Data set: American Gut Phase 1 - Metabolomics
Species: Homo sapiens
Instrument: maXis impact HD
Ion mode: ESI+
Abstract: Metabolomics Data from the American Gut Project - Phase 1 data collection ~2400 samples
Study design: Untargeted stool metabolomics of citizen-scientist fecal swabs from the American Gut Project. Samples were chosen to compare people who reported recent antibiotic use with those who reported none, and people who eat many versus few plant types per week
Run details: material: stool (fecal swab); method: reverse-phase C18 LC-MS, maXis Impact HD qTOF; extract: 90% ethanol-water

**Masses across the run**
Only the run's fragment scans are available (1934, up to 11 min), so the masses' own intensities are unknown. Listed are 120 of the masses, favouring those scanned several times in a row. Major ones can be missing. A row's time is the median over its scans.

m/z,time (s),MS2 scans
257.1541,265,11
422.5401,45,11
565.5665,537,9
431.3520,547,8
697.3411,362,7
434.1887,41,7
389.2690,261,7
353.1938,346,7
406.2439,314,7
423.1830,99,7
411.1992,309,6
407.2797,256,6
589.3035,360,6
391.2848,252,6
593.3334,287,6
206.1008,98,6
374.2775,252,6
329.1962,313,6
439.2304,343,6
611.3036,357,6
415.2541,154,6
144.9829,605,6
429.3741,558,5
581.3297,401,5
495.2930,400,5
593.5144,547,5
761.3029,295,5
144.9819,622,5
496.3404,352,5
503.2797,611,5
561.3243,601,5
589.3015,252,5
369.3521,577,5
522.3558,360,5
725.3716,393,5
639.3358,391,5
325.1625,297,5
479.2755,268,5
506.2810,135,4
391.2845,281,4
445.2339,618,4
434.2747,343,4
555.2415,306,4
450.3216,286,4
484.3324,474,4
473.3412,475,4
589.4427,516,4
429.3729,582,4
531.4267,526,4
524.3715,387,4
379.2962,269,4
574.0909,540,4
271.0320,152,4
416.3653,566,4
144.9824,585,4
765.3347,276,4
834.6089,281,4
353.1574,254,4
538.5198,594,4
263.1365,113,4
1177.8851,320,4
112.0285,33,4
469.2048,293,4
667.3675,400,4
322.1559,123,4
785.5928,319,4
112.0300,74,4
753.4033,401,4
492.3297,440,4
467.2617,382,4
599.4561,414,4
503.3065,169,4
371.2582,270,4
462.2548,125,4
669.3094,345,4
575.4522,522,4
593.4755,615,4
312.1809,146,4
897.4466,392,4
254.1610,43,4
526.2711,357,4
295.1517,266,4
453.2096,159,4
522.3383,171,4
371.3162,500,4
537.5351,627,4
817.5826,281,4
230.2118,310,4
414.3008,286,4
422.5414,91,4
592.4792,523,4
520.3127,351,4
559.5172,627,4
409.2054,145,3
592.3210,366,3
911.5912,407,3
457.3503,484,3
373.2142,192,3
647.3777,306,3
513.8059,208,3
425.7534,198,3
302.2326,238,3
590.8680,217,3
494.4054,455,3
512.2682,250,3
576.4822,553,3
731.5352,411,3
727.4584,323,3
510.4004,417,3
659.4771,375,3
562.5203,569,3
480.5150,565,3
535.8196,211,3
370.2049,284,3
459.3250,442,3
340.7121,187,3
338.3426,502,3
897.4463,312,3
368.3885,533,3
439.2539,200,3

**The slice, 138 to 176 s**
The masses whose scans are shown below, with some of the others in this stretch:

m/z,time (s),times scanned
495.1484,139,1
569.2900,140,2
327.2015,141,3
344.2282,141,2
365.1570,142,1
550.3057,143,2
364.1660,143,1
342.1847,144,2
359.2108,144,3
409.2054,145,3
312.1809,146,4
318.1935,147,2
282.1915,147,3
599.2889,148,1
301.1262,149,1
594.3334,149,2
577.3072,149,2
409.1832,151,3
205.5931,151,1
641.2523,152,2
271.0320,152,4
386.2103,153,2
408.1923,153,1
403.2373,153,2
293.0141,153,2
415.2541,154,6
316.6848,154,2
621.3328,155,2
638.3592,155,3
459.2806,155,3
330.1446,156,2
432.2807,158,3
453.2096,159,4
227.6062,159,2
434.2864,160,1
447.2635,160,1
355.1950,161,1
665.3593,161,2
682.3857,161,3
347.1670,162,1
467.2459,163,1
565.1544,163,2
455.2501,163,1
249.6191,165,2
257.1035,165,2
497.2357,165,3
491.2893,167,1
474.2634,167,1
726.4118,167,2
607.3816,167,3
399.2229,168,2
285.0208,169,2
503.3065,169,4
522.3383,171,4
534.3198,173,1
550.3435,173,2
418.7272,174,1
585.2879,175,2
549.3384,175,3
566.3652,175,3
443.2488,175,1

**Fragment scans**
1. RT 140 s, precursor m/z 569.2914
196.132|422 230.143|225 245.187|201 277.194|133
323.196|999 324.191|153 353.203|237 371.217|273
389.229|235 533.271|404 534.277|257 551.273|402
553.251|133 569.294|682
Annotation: Neutral losses: 2 H2O to 533.271, C6H12O6 to 389.229, C12H20O10 to 245.187. No formula scored well. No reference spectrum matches.

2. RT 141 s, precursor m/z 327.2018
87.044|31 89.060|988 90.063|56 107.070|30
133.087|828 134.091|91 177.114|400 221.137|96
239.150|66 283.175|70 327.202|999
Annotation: [M+H]+ of C14H30O8: heptaethylene glycol, OCCOCCOCCOCCOCCOCCOCCO.
Possible structures for C14H30O8 [M+H]+ (probability): 96% heptaethylene glycol, OCCOCCOCCOCCOCCOCCOCCO; 4% none of these
Peak assignments: 89.060 = C4H9O2+ from *CCOCCO; 239.150 = C10H23O6+ from *OCCOCCOCCOCCOCCO; 283.175 = C12H27O7+ (loss of C2H4O); 327.202 = C14H31O8+ precursor

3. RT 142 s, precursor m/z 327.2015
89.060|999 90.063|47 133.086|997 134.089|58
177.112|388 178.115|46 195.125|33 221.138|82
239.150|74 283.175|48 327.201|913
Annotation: Ion formula C14H31O8+; adduct and structure open. Class: Organooxygen compounds.
Peak assignments: 89.060 = C4H9O2+; 177.112 = C8H17O4+ (loss of C6H14O4); 221.138 = C10H21O5+ (loss of C4H10O3); 239.150 = C10H23O6+ (loss of C4H8O2); 283.175 = C12H27O7+ (loss of C2H4O); 327.201 = C14H31O8+ precursor

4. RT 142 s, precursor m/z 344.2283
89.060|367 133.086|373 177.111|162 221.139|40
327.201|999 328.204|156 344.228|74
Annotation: Elutes with scan 2, and together they fit one molecule, C14H30O8, as [M+H]+ there and [M+NH4]+ here. [M+NH4]+ of C14H30O8: heptaethylene glycol, OCCOCCOCCOCCOCCOCCOCCO. Class: Organooxygen compounds.
Possible structures for C14H30O8 [M+NH4]+ (probability): 97% heptaethylene glycol, OCCOCCOCCOCCOCCOCCOCCO; 3% none of these
Peak assignments: 89.060 = C4H9O2+ from *CCOCCO; 177.111 = C8H17O4+ from *CCOCCOCCOCCO; 327.201 = C14H31O8+ (loss of NH3); 344.228 = C14H34NO8+ precursor

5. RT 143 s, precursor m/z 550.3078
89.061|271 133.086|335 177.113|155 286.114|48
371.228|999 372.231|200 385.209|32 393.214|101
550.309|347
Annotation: C22H48NO14+; most likely C22H44O14 as [M+NH4]+. No structure assigned.
Possible structures for C22H44O14 [M+NH4]+ (probability): 20% OCCOCCOCCOCCOCCOCCOCCOCCOC1OC(CO)C(O)C(O)C1O (in silico); 80% none of these
Peak assignments: 89.061 = C4H9O2+; 177.113 = C8H17O4+; 286.114 = C9H20NO9+; 371.228 = C16H35O9+ (loss of C6H13NO5); 550.309 = C22H48NO14+ precursor

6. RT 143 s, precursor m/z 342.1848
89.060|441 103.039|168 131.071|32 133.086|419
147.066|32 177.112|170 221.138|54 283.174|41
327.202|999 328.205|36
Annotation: Likely magnesium adduct ion: MgC18H28N3S+.

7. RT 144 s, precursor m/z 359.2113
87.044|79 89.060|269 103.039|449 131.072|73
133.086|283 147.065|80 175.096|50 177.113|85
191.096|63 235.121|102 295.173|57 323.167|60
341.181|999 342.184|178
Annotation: Likely magnesium adduct ion: MgC17H35O4S+.

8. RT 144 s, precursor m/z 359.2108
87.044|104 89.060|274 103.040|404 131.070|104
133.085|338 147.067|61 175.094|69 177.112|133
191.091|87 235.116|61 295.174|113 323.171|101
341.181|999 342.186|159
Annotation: Likely magnesium adduct ion: MgC17H35O4S+.

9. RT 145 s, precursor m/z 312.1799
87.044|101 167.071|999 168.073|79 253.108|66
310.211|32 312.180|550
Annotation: Small ions: 167.071 C9H11O3+, 87.044 C4H7O2+. Tentative formulas, best first: C16H26NO5+ 0.37. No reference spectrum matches.

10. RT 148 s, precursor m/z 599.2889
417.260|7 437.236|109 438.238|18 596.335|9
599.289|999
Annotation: C24H48NaO15+; most likely C24H48O15 as [M+Na]+. No structure assigned. This ion alone may not settle the call.
Peak assignments: 437.236 = C18H38NaO10+ (loss of C6H10O5); 599.289 = C24H48NaO15+ precursor

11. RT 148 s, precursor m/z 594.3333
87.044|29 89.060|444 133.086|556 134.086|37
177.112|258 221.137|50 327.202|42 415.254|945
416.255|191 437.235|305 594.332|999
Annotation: Elutes with scan 10, and together they fit one molecule, C24H48O15, as [M+Na]+ there and [M+NH4]+ here. The ion is then C24H52NO15+.
Possible structures for C24H48O15 [M+NH4]+ (probability): 21% OCCOCCOCCOCCOCCOCCOCCOCCOCCOC1OC(CO)C(O)C(O)C1O (in silico); 79% none of these
Peak assignments: 89.060 = C4H9O2+; 177.112 = C8H17O4+; 221.137 = C10H21O5+; 327.202 = C14H31O8+; 415.254 = C18H39O10+ (loss of C6H13NO5); 594.332 = C24H52NO15+ precursor

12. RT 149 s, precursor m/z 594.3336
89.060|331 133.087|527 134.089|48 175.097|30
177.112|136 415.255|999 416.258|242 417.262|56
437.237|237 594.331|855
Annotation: Appears at about the same time as scan 10, and the two masses fit one molecule, C24H48O15, as [M+Na]+ there and [M+NH4]+ here. The ion is then C24H52NO15+.
Possible structures for C24H48O15 [M+NH4]+ (probability): 21% OCCOCCOCCOCCOCCOCCOCCOCCOCCOC1OC(CO)C(O)C(O)C1O (in silico); 79% none of these
Peak assignments: 89.060 = C4H9O2+; 177.112 = C8H17O4+; 415.255 = C18H39O10+ (loss of C6H13NO5); 594.331 = C24H52NO15+ precursor

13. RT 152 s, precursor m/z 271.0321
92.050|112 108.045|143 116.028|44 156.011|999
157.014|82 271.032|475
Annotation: Putatively sulfamethizole (C9H10N4O2S2, [M+H]+): n1nc(NS(=O)(=O)c2ccc(N)cc2)sc1C.
Peak assignments: 92.050 = C6H6N+ from *c1ccc(N)cc1; 108.045 = C6H6NO+ (loss of C3H5N3OS2); 116.028 = C3H6N3S+ (loss of C6H5NO2S); 156.011 = C6H6NO2S+ from *S(=O)(=O)c1ccc(N)cc1; 271.032 = C9H11N4O2S2+ precursor

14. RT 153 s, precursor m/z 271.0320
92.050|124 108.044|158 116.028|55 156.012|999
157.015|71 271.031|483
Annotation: Neutral formula C9H10N4O2S2 ([M+H]+); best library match sulfamethizole, SMILES Cc1nnc(NS(=O)(=O)c2ccc(N)cc2)s1.
Peak assignments: 92.050 = C6H6N+ from *c1ccc(N)cc1; 108.044 = C6H6NO+ (loss of C3H5N3OS2); 116.028 = C3H6N3S+ (loss of C6H5NO2S); 156.012 = C6H6NO2S+ from *S(=O)(=O)c1ccc(N)cc1; 271.031 = C9H11N4O2S2+ precursor

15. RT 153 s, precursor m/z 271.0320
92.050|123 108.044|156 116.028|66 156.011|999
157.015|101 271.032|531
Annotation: Putatively sulfamethizole (C9H10N4O2S2, [M+H]+): Cc1nnc(NS(=O)(=O)c2ccc(N)cc2)s1.
Peak assignments: 92.050 = C6H6N+ from *c1ccc(N)cc1; 108.044 = C6H6NO+ (loss of C3H5N3OS2); 116.028 = C3H6N3S+ (loss of C6H5NO2S); 156.011 = C6H6NO2S+ from *S(=O)(=O)c1ccc(N)cc1; 271.032 = C9H11N4O2S2+ precursor

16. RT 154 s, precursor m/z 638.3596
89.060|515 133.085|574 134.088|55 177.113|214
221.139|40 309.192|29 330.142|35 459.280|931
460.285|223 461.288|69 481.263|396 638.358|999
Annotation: C26H56NO16+; most likely C26H52O16 as [M+NH4]+. No structure assigned. Class: Organooxygen compounds.
Possible structures for C26H52O16 [M+NH4]+ (probability): 21% OCCOCCOCCOCCOCCOCCOCCOCCOCCOCCOC1OC(CO)C(O)C(O)C1O (in silico); 79% none of these
Peak assignments: 89.060 = C4H9O2+; 221.139 = C10H21O5+; 459.280 = C20H43O11+ (loss of C6H13NO5); 638.358 = C26H56NO16+ precursor

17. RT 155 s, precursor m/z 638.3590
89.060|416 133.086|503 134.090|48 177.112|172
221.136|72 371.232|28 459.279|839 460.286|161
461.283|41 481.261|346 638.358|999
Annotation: C26H56NO16+; most likely C26H52O16 as [M+NH4]+. No structure assigned.
Possible structures for C26H52O16 [M+NH4]+ (probability): 21% OCCOCCOCCOCCOCCOCCOCCOCCOCCOCCOC1OC(CO)C(O)C(O)C1O (in silico); 79% none of these
Peak assignments: 89.060 = C4H9O2+; 177.112 = C8H17O4+; 459.279 = C20H43O11+ (loss of C6H13NO5); 638.358 = C26H56NO16+ precursor

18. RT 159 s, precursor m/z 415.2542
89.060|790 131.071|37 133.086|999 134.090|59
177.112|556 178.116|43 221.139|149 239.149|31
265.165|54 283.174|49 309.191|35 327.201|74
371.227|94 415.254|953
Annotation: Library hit: Nonaethylene glycol; C18H38O10; [M+H]+; OCCOCCOCCOCCOCCOCCOCCOCCOCCO.
Peak assignments: 89.060 = C4H9O2+ from *CCOCCO; 131.071 = C6H11O3+; 177.112 = C8H17O4+ from *CCOCCOCCOCCO; 221.139 = C10H21O5+ from *CCOCCOCCOCCOCCO; 239.149 = C10H23O6+ from *OCCOCCOCCOCCOCCO; 265.165 = C12H25O6+ from *CCOCCOCCOCCOCCOCCO; 283.174 = C12H27O7+ from *OCCOCCOCCOCCOCCOCCO; 309.191 = C14H29O7+ from *CCOCCOCCOCCOCCOCCOCCO; 327.201 = C14H31O8+ from *OCCOCCOCCOCCOCCOCCOCCO; 371.227 = C16H35O9+ (loss of C2H4O); 415.254 = C18H39O10+ precursor

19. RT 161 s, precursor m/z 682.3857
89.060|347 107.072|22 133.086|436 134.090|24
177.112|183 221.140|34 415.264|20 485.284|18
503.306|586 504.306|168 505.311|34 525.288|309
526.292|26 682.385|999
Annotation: C28H60NO17+; most likely C28H56O17 as [M+NH4]+. No structure assigned.
Possible structures for C28H56O17 [M+NH4]+ (probability): 22% OCCOCCOCCOCCOCCOCCOCCOCCOCCOCCOCCOC1OC(CO)C(O)C(O)C1O (in silico); 78% none of these
Peak assignments: 89.060 = C4H9O2+; 177.112 = C8H17O4+; 503.306 = C22H47O12+ (loss of C6H13NO5); 682.385 = C28H60NO17+ precursor

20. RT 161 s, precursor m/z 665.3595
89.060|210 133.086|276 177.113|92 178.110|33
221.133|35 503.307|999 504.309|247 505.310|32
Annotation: Comes out with scan 19, and the two masses fit one molecule, C28H56O17, as [M+NH4]+ there and [M+H]+ here. So this ion is probably C28H57O17+.
Possible structures for C28H56O17 [M+H]+ (probability): 22% OCCOCCOCCOCCOCCOCCOCCOCCOCCOCCOCCOC1OC(CO)C(O)C(O)C1O (in silico); 78% none of these
Peak assignments: 89.060 = C4H9O2+; 177.113 = C8H17O4+; 503.307 = C22H47O12+ (loss of C6H10O5)

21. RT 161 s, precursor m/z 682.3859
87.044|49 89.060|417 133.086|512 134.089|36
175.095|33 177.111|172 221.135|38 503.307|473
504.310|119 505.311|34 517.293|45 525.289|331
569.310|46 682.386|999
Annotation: Ion formula C28H60NO17+; adduct and structure open. This ion alone may not settle the call.
Peak assignments: 87.044 = C4H7O2+; 89.060 = C4H9O2+; 503.307 = C22H47O12+ (loss of C6H13NO5); 682.386 = C28H60NO17+ precursor

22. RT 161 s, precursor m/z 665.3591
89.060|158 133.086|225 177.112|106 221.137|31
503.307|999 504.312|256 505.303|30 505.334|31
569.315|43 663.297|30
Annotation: Elutes with scan 19, and the two masses fit one molecule, C28H56O17, as [M+NH4]+ there and [M+H]+ here. The ion is then C28H57O17+.
Possible structures for C28H56O17 [M+H]+ (probability): 22% OCCOCCOCCOCCOCCOCCOCCOCCOCCOCCOCCOC1OC(CO)C(O)C(O)C1O (in silico); 78% none of these
Peak assignments: 89.060 = C4H9O2+; 177.112 = C8H17O4+; 503.307 = C22H47O12+ (loss of C6H10O5); 569.315 = C26H49O13+

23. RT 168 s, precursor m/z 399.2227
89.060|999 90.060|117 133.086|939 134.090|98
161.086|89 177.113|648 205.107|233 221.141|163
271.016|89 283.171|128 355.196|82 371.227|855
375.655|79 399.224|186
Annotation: C17H35O10+; most likely C17H34O10 as [M+H]+. No structure assigned.
Possible structures for C17H34O10 [M+H]+ (probability): 38% O=C(O)CCOCCOCCOCCOCCOCCOCCOCCO; 3% COC(=O)COCCOCCOCCOCCOCCOCCOCCO; 59% none of these
Peak assignments: 89.060 = C4H9O2+; 177.113 = C8H17O4+; 205.107 = C9H17O5+ (loss of C8H18O5); 355.196 = C15H31O9+ (loss of C2H4O); 371.227 = C16H35O9+ (loss of CO); 399.224 = C17H35O10+ precursor

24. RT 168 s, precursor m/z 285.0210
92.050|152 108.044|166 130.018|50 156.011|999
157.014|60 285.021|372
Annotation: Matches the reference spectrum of Sulfachloropyridazine. Formula C10H9ClN4O2S, ion [M+H]+, structure Nc1ccc(S(=O)(=O)Nc2ccc(Cl)nn2)cc1. Ambiguous: Sulfaclozine (Nc1ccc(S(=O)(=O)Nc2cncc(Cl)n2)cc1) fits too.
Peak assignments: 92.050 = C6H6N+ (loss of C4H4ClN3O2S); 108.044 = C6H6NO+ (loss of C4H4ClN3OS); 156.011 = C6H6NO2S+ (loss of C4H4ClN3); 285.021 = C10H10ClN4O2S+ precursor

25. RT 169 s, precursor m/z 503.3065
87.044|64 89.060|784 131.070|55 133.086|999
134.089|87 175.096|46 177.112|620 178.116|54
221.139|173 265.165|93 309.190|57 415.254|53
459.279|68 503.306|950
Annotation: Level 2: undecaethylene glycol | C22H46O12 | [M+H]+ | OCCOCCOCCOCCOCCOCCOCCOCCOCCOCCOCCO Stereochemistry is not determined.
Peak assignments: 87.044 = C4H7O2+; 89.060 = C4H9O2+ from *CCOCCO; 131.070 = C6H11O3+; 175.096 = C8H15O4+; 177.112 = C8H17O4+ from *CCOCCOCCOCCO; 221.139 = C10H21O5+ from *CCOCCOCCOCCOCCO; 265.165 = C12H25O6+ from *CCOCCOCCOCCOCCOCCO; 503.306 = C22H47O12+ precursor

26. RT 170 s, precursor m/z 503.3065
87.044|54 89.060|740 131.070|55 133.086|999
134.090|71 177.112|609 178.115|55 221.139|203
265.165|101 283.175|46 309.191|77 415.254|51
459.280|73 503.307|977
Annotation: undecaethylene glycol, C22H46O12, [M+H]+, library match (level 2). SMILES OCCOCCOCCOCCOCCOCCOCCOCCOCCOCCOCCO.
Peak assignments: 87.044 = C4H7O2+; 89.060 = C4H9O2+ from *CCOCCO; 131.070 = C6H11O3+; 177.112 = C8H17O4+ from *CCOCCOCCOCCO; 221.139 = C10H21O5+ from *CCOCCOCCOCCOCCO; 265.165 = C12H25O6+ from *CCOCCOCCOCCOCCOCCO; 283.175 = C12H27O7+ from *OCCOCCOCCOCCOCCOCCO; 459.280 = C20H43O11+ (loss of C2H4O); 503.307 = C22H47O12+ precursor

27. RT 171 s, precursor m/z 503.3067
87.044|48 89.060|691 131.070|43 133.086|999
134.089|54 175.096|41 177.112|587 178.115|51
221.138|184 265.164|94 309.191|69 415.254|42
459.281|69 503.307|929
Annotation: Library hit: undecaethylene glycol; C22H46O12; [M+H]+; OCCOCCOCCOCCOCCOCCOCCOCCOCCOCCOCCO.
Peak assignments: 87.044 = C4H7O2+; 89.060 = C4H9O2+ from *CCOCCO; 131.070 = C6H11O3+; 175.096 = C8H15O4+; 177.112 = C8H17O4+ from *CCOCCOCCOCCO; 221.138 = C10H21O5+ from *CCOCCOCCOCCOCCO; 265.164 = C12H25O6+ from *CCOCCOCCOCCOCCOCCO; 459.281 = C20H43O11+ (loss of C2H4O); 503.307 = C22H47O12+ precursor

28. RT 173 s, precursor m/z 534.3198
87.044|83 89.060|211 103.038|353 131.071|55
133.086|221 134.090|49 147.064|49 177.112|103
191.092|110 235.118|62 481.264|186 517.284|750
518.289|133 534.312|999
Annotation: Small ions: 103.038 C4H7O3+, 89.060 C4H9O2+, 87.044 C4H7O2+. No formula scored well. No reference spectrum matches.

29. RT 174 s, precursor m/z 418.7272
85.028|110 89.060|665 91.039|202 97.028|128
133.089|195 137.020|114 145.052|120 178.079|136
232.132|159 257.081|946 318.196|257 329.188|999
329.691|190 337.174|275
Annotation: Small ions: 91.039 C3H7O3+, 89.060 C4H9O2+. No formula scored well. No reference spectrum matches.

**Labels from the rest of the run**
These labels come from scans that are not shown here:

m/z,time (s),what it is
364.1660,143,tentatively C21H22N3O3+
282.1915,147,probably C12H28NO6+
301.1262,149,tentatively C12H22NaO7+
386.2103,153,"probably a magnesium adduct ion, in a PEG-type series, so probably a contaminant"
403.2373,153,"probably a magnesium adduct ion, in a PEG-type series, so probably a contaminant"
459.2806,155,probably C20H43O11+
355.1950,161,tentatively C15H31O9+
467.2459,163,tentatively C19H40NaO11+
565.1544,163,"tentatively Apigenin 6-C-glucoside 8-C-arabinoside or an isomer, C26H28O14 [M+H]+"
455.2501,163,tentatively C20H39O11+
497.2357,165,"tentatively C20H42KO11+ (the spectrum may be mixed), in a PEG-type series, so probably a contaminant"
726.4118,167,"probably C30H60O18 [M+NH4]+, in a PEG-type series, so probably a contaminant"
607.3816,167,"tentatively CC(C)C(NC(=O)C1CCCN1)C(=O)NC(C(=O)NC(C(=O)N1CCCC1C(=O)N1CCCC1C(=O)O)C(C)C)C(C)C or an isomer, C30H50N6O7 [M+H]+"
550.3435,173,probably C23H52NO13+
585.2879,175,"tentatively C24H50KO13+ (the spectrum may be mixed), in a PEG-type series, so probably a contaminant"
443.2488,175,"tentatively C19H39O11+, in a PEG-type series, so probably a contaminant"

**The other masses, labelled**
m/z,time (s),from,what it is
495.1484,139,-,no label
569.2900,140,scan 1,no label
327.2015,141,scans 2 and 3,"heptaethylene glycol, C14H30O8 [M+H]+, usually a lab contaminant"
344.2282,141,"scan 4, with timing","probably [M+NH4]+ of the molecule that gives 327.2015 (heptaethylene glycol), usually a lab contaminant"
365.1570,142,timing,"probably [M+K]+ of the molecule that gives 327.2015 (heptaethylene glycol), usually a lab contaminant"
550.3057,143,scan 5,"probably C22H44O14 [M+NH4]+, in a PEG-type series, so probably a contaminant"
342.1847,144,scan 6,"probably a magnesium adduct ion, in a PEG-type series, so probably a contaminant"
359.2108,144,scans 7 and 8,"probably a magnesium adduct ion, in a PEG-type series, so probably a contaminant"
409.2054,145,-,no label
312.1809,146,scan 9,no label
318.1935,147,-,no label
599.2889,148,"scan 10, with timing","probably [M+Na]+ of the molecule that gives 594.3334 (C24H48O15), in a PEG-type series, so probably a contaminant"
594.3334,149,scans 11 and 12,"probably C24H48O15 [M+NH4]+, in a PEG-type series, so probably a contaminant"
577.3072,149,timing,"probably [M+H]+ of the molecule that gives 594.3334 (C24H48O15), in a PEG-type series, so probably a contaminant"
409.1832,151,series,"likely a PEG-type polymer or detergent, one of a series with steps of C2H4O"
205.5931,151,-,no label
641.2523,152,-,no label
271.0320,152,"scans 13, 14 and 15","putatively sulfamethizole, C9H10N4O2S2 [M+H]+, often an added standard"
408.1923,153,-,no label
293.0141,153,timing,"probably [M+Na]+ of the molecule that gives 271.0320 (putatively sulfamethizole), often an added standard"
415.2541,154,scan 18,"putatively Nonaethylene glycol, C18H38O10 [M+H]+, usually a lab contaminant"
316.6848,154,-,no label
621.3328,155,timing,"probably [M+H]+ of the molecule that gives 638.3592 (C26H52O16), in a PEG-type series, so probably a contaminant"
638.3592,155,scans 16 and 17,"probably C26H52O16 [M+NH4]+, in a PEG-type series, so probably a contaminant"
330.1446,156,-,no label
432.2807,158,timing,"probably [M+NH4]+ of the molecule that gives 415.2541 (putatively Nonaethylene glycol), usually a lab contaminant"
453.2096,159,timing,"probably [M+K]+ of the molecule that gives 415.2541 (putatively Nonaethylene glycol), usually a lab contaminant"
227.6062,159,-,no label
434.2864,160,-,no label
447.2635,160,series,"likely a PEG-type polymer or detergent, one of a series with steps of C2H4O"
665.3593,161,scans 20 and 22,probably C28H56O17 [M+H]+
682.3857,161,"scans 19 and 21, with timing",probably [M+NH4]+ of the molecule that gives 665.3593 (C28H56O17)
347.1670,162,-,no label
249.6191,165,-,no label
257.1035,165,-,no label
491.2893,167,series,"likely a PEG-type polymer or detergent, one of a series with steps of C2H4O"
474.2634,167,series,"likely a PEG-type polymer or detergent, one of a series with steps of C2H4O"
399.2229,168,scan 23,"probably C17H34O10 [M+H]+, in a PEG-type series, so probably a contaminant"
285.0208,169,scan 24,"putatively Sulfachloropyridazine or an isomer, C10H9ClN4O2S [M+H]+, often an added standard"
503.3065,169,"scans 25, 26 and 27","putatively undecaethylene glycol, C22H46O12 [M+H]+, usually a lab contaminant"
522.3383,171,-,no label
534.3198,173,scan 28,no label
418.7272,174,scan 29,no label
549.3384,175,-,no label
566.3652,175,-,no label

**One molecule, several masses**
- At 141 s, 3 masses probably come from one molecule, heptaethylene glycol (C14H30O8), usually a lab contaminant: 327.2015 [M+H]+, 344.2282 [M+NH4]+ and 365.1570 [M+K]+.
- At 149 s, 3 masses probably come from one molecule, C24H48O15, in a PEG-type series, so probably a contaminant: 594.3334 [M+NH4]+, 577.3072 [M+H]+ and 599.2889 [M+Na]+.
- At 152 s, 2 masses probably come from one molecule, putatively sulfamethizole (C9H10N4O2S2), often an added standard: 271.0320 [M+H]+ and 293.0141 [M+Na]+.
- At 154 s, 3 masses probably come from one molecule, putatively Nonaethylene glycol (C18H38O10), usually a lab contaminant: 415.2541 [M+H]+, 432.2807 [M+NH4]+ and 453.2096 [M+K]+.
- At 155 s, 2 masses probably come from one molecule, C26H52O16, in a PEG-type series, so probably a contaminant: 638.3592 [M+NH4]+ and 621.3328 [M+H]+.
- At 161 s, 2 masses probably come from one molecule, C28H56O17: 665.3593 [M+H]+ and 682.3857 [M+NH4]+.